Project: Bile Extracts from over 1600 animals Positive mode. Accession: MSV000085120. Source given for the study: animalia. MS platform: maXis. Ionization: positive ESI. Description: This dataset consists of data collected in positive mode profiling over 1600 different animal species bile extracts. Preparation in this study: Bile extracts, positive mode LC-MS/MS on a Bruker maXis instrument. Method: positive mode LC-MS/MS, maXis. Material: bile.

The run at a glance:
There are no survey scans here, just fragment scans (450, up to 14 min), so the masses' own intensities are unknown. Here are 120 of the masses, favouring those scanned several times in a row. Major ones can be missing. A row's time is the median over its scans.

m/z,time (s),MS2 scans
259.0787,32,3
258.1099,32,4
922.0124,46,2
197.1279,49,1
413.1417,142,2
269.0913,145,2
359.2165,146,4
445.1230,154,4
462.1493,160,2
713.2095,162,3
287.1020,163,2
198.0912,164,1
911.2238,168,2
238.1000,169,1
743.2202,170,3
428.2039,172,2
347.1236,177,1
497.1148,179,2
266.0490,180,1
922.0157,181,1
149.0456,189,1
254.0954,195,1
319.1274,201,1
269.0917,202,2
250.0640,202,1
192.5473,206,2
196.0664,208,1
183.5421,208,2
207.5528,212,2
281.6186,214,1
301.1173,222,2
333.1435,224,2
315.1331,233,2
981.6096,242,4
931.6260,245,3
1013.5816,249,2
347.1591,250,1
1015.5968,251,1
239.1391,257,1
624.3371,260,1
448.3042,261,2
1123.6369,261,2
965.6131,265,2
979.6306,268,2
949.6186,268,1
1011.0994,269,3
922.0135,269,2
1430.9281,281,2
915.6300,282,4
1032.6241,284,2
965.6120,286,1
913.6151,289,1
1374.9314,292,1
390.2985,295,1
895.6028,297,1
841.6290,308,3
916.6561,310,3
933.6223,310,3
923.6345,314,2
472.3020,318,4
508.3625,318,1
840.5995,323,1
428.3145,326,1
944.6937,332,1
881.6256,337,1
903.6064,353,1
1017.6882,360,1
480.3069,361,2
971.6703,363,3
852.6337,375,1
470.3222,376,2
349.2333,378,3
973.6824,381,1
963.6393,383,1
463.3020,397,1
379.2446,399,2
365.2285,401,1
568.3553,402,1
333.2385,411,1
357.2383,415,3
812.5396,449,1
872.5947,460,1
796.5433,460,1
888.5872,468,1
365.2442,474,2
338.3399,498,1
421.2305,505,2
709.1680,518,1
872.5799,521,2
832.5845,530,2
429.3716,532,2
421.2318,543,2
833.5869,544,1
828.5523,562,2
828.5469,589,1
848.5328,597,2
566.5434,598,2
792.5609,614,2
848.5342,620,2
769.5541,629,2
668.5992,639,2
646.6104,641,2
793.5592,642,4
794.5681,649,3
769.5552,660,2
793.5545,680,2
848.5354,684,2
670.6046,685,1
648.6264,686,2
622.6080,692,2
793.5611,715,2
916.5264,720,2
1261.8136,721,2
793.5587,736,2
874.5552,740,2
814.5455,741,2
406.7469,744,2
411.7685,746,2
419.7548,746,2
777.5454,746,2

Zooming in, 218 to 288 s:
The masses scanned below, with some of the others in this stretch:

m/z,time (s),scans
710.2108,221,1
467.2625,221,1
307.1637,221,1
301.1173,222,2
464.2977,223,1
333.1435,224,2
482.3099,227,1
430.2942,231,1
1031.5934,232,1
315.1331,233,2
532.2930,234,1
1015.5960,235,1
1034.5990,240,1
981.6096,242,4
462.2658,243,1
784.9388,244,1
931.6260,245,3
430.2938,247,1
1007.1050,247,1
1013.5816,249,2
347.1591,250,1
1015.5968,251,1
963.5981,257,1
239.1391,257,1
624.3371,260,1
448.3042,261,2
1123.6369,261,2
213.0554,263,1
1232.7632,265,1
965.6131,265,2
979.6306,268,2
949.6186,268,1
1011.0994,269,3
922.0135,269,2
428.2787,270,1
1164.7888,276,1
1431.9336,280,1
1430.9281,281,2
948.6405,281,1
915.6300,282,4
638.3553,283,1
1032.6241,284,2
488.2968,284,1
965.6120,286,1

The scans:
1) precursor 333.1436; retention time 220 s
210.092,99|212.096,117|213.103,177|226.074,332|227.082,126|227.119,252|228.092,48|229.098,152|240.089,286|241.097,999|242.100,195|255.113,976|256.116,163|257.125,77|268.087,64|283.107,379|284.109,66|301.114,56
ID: C17H21N2O5+; most likely C17H20N2O5 as [M+H]+. No structure assigned.
Peak assignments: 210.092 C14H12NO+; 213.103 C13H13N2O+; 227.082 C13H11N2O2+; 227.119 C14H15N2O+; 229.098 C13H13N2O2+; 241.097 C14H13N2O2+ (loss of C3H8O3); 255.113 C15H15N2O2+ (loss of C2H6O3); 283.107 C16H15N2O3+

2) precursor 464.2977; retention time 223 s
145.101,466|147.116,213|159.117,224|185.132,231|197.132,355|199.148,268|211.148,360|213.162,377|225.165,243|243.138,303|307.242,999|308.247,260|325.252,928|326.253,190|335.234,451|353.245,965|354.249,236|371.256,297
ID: C26H42NO6+; most likely C26H41NO6 as [M+H]+. No structure assigned.
Peak assignments: 145.101 C11H13+; 147.116 C11H15+; 159.117 C12H15+; 185.132 C14H17+; 197.132 C15H17+; 199.148 C15H19+; 211.148 C16H19+; 213.162 C16H21+; 225.165 C17H21+; 243.138 C16H19O2+; 307.242 C23H31+; 325.252 C23H33O+; 335.234 C24H31O+; 353.245 C24H33O2+; 371.256 C24H35O3+ (loss of C2H7NO3)
Structure candidates for C26H41NO6 [M+H]+, most likely first: CC(CCC(=O)NCC(=O)O)C1CCC2C3C(O)CC4CC(O)CCC4(C)C3CC(=O)C12C (in silico) (0.17); none of these (0.83)

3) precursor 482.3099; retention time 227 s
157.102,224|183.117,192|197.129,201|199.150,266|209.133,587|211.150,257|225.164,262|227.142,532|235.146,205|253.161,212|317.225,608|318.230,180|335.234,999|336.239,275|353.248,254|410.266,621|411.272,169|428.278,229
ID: C26H44NO7+; most likely C26H43NO7 as [M+H]+. No structure assigned.
Peak assignments: 157.102 C12H13+; 183.117 C14H15+; 199.150 C15H19+; 209.133 C16H17+; 211.150 C16H19+; 225.164 C17H21+; 227.142 C16H19O+; 235.146 C18H19+; 253.161 C18H21O+; 317.225 C24H29+; 335.234 C24H31O+; 353.248 C24H33O2+; 428.278 C26H38NO4+ (loss of 3 H2O)
Structure candidates for C26H43NO7 [M+H]+, most likely first: CC(CCC(=O)NCC(=O)O)C1CCC2C3C(O)CC4C(O)C(O)CCC4(C)C3CC(O)C12C (0.06); CC(CCC(=O)NCC(=O)O)C1CCC2C3C(O)C(O)C4CC(O)CCC4(C)C3CC(O)C12C (in silico) (0.05); CC(CCC(=O)NCC(=O)O)C1CCC2C3C(O)CC4CC(O)CC(O)C4(C)C3CC(O)C12C (in silico) (0.03); none of these (0.86)

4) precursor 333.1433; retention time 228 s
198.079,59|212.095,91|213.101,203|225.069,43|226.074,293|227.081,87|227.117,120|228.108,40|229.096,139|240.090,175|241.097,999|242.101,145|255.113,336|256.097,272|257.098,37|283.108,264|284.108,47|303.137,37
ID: C17H21N2O5+; most likely C17H20N2O5 as [M+H]+. No structure assigned.
Peak assignments: 213.101 C13H13N2O+; 227.081 C13H11N2O2+; 227.117 C14H15N2O+; 229.096 C13H13N2O2+; 241.097 C14H13N2O2+ (loss of C3H8O3); 255.113 C15H15N2O2+ (loss of C2H6O3); 256.097 C15H14NO3+ (loss of C2H7NO2); 283.108 C16H15N2O3+

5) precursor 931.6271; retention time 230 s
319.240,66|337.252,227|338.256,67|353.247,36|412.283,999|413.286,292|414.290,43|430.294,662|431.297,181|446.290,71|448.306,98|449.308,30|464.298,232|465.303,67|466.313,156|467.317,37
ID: Ion formula C52H87N2O12+; adduct and structure open. Likely class: Steroids and steroid derivatives.
Peak assignments: 337.252 C24H33O+; 412.283 C26H38NO3+; 430.294 C26H40NO4+; 446.290 C26H40NO5+; 448.306 C26H42NO5+

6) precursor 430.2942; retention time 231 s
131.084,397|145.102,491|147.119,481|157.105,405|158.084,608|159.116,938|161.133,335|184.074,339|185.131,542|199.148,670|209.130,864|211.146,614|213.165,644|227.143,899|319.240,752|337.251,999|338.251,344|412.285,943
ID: The ion is best explained as C26H40NO4+.
Peak assignments: 131.084 C10H11+; 145.102 C11H13+; 159.116 C12H15+; 161.133 C12H17+; 185.131 C14H17+; 199.148 C15H19+; 209.130 C16H17+; 211.146 C16H19+; 213.165 C16H21+; 227.143 C16H19O+; 319.240 C24H31+; 337.251 C24H33O+ (loss of C2H7NO3); 338.251 C23H32NO+ (loss of C3H8O3); 412.285 C26H38NO3+ (loss of H2O)

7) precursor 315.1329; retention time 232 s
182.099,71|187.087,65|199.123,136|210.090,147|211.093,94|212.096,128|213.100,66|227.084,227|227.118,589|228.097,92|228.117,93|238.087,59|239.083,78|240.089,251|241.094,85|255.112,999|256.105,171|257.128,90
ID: C17H19N2O4+; most likely C17H18N2O4 as [M+H]+. No structure assigned.
Peak assignments: 187.087 C11H11N2O+; 199.123 C13H15N2+; 210.090 C14H12NO+; 213.100 C13H13N2O+; 227.118 C14H15N2O+ (loss of C3H4O3); 238.087 C15H12NO2+ (loss of C2H7NO2); 239.083 C14H11N2O2+ (loss of C3H8O2); 255.112 C15H15N2O2+ (loss of C2H4O2); 257.128 C15H17N2O2+ (loss of C2H2O2)

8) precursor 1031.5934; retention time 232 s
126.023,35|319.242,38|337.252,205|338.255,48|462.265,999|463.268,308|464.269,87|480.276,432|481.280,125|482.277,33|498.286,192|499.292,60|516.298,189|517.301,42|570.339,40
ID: Ion formula C52H91N2O14S2+; adduct and structure open.

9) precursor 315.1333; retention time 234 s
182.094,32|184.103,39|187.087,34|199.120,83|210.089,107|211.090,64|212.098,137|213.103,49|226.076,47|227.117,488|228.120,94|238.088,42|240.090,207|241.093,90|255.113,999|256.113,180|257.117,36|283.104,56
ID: C17H19N2O4+; most likely C17H18N2O4 as [M+H]+. No structure assigned.
Peak assignments: 227.117 C14H15N2O+ (loss of C3H4O3); 238.088 C15H12NO2+ (loss of C2H7NO2); 255.113 C15H15N2O2+ (loss of C2H4O2)

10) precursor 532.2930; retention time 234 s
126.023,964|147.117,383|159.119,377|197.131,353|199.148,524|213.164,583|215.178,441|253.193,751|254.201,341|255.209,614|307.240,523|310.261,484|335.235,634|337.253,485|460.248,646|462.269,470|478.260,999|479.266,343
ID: C26H46NO8S+; most likely C26H45NO8S as [M+H]+. No structure assigned.
Peak assignments: 126.023 C2H8NO3S+; 147.117 C11H15+; 159.119 C9H19S+; 197.131 C15H17+; 199.148 C15H19+; 213.164 C16H21+; 215.178 C16H23+; 253.193 C19H25+; 255.209 C19H27+; 307.240 C23H31+; 335.235 C24H31O+; 478.260 C26H40NO5S+ (loss of 3 H2O)

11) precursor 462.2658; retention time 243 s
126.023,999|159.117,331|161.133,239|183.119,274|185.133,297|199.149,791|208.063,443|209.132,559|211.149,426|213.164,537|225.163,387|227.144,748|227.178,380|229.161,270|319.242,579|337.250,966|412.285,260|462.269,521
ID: Ion formula probably C26H40NO4S+.
Peak assignments: 126.023 C2H8NO3S+; 159.117 C12H15+; 161.133 C12H17+; 183.119 C11H19S+; 185.133 C14H17+; 199.149 C15H19+; 208.063 C7H14NO4S+; 209.132 C16H17+; 211.149 C16H19+; 213.164 C16H21+; 225.163 C17H21+; 227.178 C17H23+; 229.161 C13H25OS+; 337.250 C24H33O+; 412.285 C26H38NO3+ (loss of H2OS); 462.269 C26H40NO4S+ precursor

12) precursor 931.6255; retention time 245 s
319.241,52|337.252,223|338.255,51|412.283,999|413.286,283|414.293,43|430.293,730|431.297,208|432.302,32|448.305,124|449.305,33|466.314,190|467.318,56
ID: Ion formula C52H87N2O12+; adduct and structure open.
Peak assignments: 337.252 C24H33O+; 412.283 C26H38NO3+; 430.293 C26H40NO4+; 448.305 C26H42NO5+

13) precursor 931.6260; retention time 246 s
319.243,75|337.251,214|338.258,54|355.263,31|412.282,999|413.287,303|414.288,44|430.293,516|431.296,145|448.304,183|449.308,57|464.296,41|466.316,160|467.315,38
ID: Ion formula C52H87N2O12+; adduct and structure open. Likely class: Steroids and steroid derivatives.
Peak assignments: 319.243 C24H31+; 337.251 C24H33O+; 412.282 C26H38NO3+; 430.293 C26H40NO4+; 448.304 C26H42NO5+; 466.316 C26H44NO6+

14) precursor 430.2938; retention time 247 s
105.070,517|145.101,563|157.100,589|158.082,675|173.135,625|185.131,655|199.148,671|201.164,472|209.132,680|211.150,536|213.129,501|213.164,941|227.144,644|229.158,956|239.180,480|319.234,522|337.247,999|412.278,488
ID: Ion formula C26H40NO4+; adduct and structure open.
Peak assignments: 105.070 C8H9+; 145.101 C11H13+; 157.100 C12H13+; 158.082 C7H12NO3+; 185.131 C14H17+; 199.148 C15H19+; 201.164 C15H21+; 209.132 C16H17+; 213.129 C15H17O+; 213.164 C16H21+; 227.144 C16H19O+; 229.158 C16H21O+; 239.180 C18H23+

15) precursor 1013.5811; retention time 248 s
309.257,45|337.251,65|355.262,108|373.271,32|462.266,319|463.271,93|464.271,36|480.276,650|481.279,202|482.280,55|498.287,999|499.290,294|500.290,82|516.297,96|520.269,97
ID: Ion formula probably C52H89N2O13S2+. Another ion of the same compound would help confirm this.
Peak assignments: 309.257 C23H33+

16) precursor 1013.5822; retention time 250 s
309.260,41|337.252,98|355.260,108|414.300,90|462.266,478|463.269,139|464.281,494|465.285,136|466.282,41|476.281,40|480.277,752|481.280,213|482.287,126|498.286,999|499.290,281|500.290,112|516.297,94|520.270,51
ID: Ion formula C52H89N2O13S2+; adduct and structure open. Another ion of the same compound would help confirm this.

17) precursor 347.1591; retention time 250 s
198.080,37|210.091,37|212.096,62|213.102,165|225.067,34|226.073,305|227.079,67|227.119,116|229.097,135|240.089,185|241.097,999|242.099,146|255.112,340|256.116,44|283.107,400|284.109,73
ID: C18H23N2O5+; most likely C18H22N2O5 as [M+H]+. No structure assigned.
Peak assignments: 213.102 C13H13N2O+; 227.119 C14H15N2O+; 229.097 C13H13N2O2+; 241.097 C14H13N2O2+; 255.112 C15H15N2O2+ (loss of C3H8O3); 283.107 C16H15N2O3+

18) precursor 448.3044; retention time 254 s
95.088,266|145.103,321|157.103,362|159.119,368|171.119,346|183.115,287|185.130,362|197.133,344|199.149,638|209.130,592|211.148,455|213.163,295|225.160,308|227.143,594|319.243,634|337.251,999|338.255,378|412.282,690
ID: Ion formula C26H42NO5+; adduct and structure open. Likely class: Steroids and steroid derivatives.
Peak assignments: 183.115 C14H15+; 197.133 C15H17+; 199.149 C15H19+; 209.130 C16H17+; 211.148 C16H19+; 213.163 C16H21+; 227.143 C16H19O+; 319.243 C24H31+; 337.251 C24H33O+; 412.282 C26H38NO3+ (loss of 2 H2O)

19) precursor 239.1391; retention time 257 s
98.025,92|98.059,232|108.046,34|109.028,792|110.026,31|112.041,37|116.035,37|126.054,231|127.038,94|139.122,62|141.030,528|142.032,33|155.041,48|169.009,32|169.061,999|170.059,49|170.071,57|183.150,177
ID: [M+H]+ of C12H18N2O3; best candidate, uncertain: Secobarbital, C=CCC1(C(C)CCC)C(O)=NC(=O)N=C1O.
Peak assignments: 98.025 C4H4NO2+; 98.059 C5H8NO+; 109.028 C6H5O2+; 126.054 C6H8NO2+; 127.038 C6H7O3+; 139.122 C8H15N2+; 141.030 C5H5N2O3+ (loss of C7H14); 169.061 C7H9N2O3+ (loss of C5H10); 183.150 C10H19N2O+ (loss of C2O2)
Structure candidates for C12H18N2O3 [M+H]+, most likely first: Secobarbital, C=CCC1(C(C)CCC)C(O)=NC(=O)N=C1O (0.64); 5-pentan-3-yl-5-prop-2-enyl-1,3-diazinane-2,4,6-trione, C=CCC1(C(CC)CC)C(=O)N=C(O)NC1=O (0.07); Nealbarbital, C=CCC1(CC(C)(C)C)C(=O)NC(=O)NC1=O (0.04); none of these (0.25)

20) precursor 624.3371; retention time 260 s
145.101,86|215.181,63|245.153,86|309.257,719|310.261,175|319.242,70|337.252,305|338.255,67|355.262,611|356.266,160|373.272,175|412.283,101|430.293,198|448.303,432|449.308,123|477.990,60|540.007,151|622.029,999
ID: C32H50NO11+; most likely C32H49NO11 as [M+H]+. No structure assigned.
Peak assignments: 145.101 C11H13+; 215.181 C16H23+; 245.153 C16H21O2+; 309.257 C23H33+; 319.242 C24H31+; 337.252 C24H33O+; 355.262 C24H35O2+; 373.272 C24H37O3+; 412.283 C26H38NO3+; 430.293 C26H40NO4+; 448.303 C26H42NO5+
Structure candidates for C32H49NO11 [M+H]+, most likely first: CC(CCC(=O)NCC(=O)O)C1CCC2C3CCC4CC(OC(=O)C(O)C(O)C(O)C(O)C=O)CCC4(C)C3CC(=O)C12C (in silico) (0.15); none of these (0.85)

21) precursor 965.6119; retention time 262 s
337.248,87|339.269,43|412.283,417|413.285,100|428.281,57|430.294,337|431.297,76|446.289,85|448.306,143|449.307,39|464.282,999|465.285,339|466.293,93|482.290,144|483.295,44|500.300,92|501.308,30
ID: Ion formula probably C53H86N2NaO12+. Another ion of the same compound would help confirm this.
Peak assignments: 339.269 C24H35O+

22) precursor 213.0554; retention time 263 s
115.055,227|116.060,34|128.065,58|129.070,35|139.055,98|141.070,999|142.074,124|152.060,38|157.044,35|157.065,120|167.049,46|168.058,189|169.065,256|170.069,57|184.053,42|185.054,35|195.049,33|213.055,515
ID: [M+H]+ of C13H8O3, probably urolithin B, O=c1oc2cc(O)ccc2c2ccccc12.
Peak assignments: 115.055 C9H7+ (loss of C4H2O3); 139.055 C11H7+ (loss of C2H2O3); 141.070 C11H9+ (loss of C2O3); 157.065 C11H9O+ (loss of C2O2); 167.049 C12H7O+ (loss of CH2O2); 169.065 C12H9O+ (loss of CO2); 213.055 C13H9O3+ precursor
Structure candidates for C13H8O3 [M+H]+, most likely first: urolithin B, O=c1oc2cc(O)ccc2c2ccccc12 (0.84); 4-hydroxybenzo[c]chromen-6-one, O=c1oc2c(O)cccc2c2ccccc12 (0.04); none of these (0.12)

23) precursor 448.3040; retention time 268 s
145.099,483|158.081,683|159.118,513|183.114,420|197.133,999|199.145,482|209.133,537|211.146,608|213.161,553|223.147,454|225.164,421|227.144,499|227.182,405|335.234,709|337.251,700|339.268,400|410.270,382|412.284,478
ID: Ion formula C26H42NO5+; adduct and structure open. Likely class: Steroids and steroid derivatives.
Peak assignments: 158.081 C7H12NO3+; 159.118 C12H15+; 197.133 C15H17+; 209.133 C16H17+; 211.146 C16H19+; 213.161 C16H21+; 223.147 C17H19+; 225.164 C17H21+; 227.144 C16H19O+; 335.234 C24H31O+; 337.251 C24H33O+; 339.268 C24H35O+; 412.284 C26H38NO3+ (loss of 2 H2O)

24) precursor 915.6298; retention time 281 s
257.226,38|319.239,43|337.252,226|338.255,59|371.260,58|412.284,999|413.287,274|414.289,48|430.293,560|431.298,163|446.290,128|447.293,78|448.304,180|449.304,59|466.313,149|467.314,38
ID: Ion formula probably C52H87N2O11+. Another ion of the same compound would help confirm this.
Peak assignments: 337.252 C24H33O+; 412.284 C26H38NO3+; 430.293 C26H40NO4+; 446.290 C26H40NO5+; 448.304 C26H42NO5+

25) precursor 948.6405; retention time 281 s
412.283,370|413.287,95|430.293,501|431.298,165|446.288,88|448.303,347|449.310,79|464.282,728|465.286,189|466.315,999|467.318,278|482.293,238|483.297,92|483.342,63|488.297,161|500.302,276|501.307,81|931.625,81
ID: Ion formula probably C52H90N3O12+. Another ion of the same compound would help confirm this.
Peak assignments: 449.310 C23H45O8+; 931.625 C52H87N2O12+ (loss of NH3)

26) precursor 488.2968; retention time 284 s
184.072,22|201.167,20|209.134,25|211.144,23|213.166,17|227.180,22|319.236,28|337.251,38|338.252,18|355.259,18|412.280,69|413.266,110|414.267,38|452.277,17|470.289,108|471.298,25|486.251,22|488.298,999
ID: C26H43NNaO6+; most likely C26H43NO6 as [M+Na]+. No structure assigned.
Peak assignments: 227.180 C17H23+; 355.259 C22H36NaO2+; 413.266 C24H38NaO4+ (loss of C2H5NO2); 470.289 C26H41NNaO5+ (loss of H2O); 488.298 C26H43NNaO6+ precursor
Structure candidates for C26H43NO6 [M+Na]+, most likely first: CC(CCC(=O)NCC(=O)O)C1CCC2C3(O)CCC4CC(O)CCC4(C)C3CC(O)C12C (0.06); glycocholic acid, CC(CCC(=O)NCC(=O)O)C1CCC2C3C(O)CC4CC(O)CCC4(C)C3CC(O)C12C (0.05); glycohyocholic acid, CC(CCC(=O)NCC(=O)O)C1CCC2C3C(O)C(O)C4CC(O)CCC4(C)C3CCC12C (0.04); CC(CCC(=O)NCC(=O)O)C1CCC2C3CC(O)C4CC(O)CCC4(C)C3CC(O)C12C (0.04); none of these (0.81)

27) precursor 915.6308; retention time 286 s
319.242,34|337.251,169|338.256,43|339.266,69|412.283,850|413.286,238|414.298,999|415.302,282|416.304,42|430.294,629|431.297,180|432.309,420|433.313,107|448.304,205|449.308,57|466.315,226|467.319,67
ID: Ion formula probably C52H92KO10+. Another ion of the same compound would help confirm this.

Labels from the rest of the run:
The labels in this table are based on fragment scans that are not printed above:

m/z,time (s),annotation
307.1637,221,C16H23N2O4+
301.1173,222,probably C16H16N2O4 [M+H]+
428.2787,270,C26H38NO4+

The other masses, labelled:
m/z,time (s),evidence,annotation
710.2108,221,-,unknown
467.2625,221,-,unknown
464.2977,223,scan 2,probably C26H41NO6 [M+H]+
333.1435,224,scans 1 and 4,probably C17H20N2O5 [M+H]+
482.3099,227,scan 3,probably C26H43NO7 [M+H]+
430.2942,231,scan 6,C26H40NO4+
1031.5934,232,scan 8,C52H91N2O14S2+
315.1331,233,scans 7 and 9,probably C17H18N2O4 [M+H]+
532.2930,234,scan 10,probably C26H45NO8S [M+H]+
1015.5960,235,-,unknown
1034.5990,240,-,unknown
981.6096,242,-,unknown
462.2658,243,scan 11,tentatively C26H40NO4S+
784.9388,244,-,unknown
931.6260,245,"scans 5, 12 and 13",C52H87N2O12+
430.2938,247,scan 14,C26H40NO4+
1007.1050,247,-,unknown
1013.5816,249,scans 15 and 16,tentatively C52H89N2O13S2+
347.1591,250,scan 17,probably C18H22N2O5 [M+H]+
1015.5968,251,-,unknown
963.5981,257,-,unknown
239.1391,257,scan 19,"tentatively Secobarbital, C12H18N2O3 [M+H]+"
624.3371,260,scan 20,probably C32H49NO11 [M+H]+
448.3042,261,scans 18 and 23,C26H42NO5+
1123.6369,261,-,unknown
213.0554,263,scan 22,"likely urolithin B, C13H8O3 [M+H]+"
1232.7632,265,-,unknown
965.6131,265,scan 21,tentatively C53H86N2NaO12+
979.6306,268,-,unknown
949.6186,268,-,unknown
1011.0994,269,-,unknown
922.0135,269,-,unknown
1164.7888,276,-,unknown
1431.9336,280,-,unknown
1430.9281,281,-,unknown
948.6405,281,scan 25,tentatively C52H90N3O12+
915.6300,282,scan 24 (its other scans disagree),tentatively C52H87N2O11+
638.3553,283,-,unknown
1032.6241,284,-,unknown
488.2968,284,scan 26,probably C26H43NO6 [M+Na]+
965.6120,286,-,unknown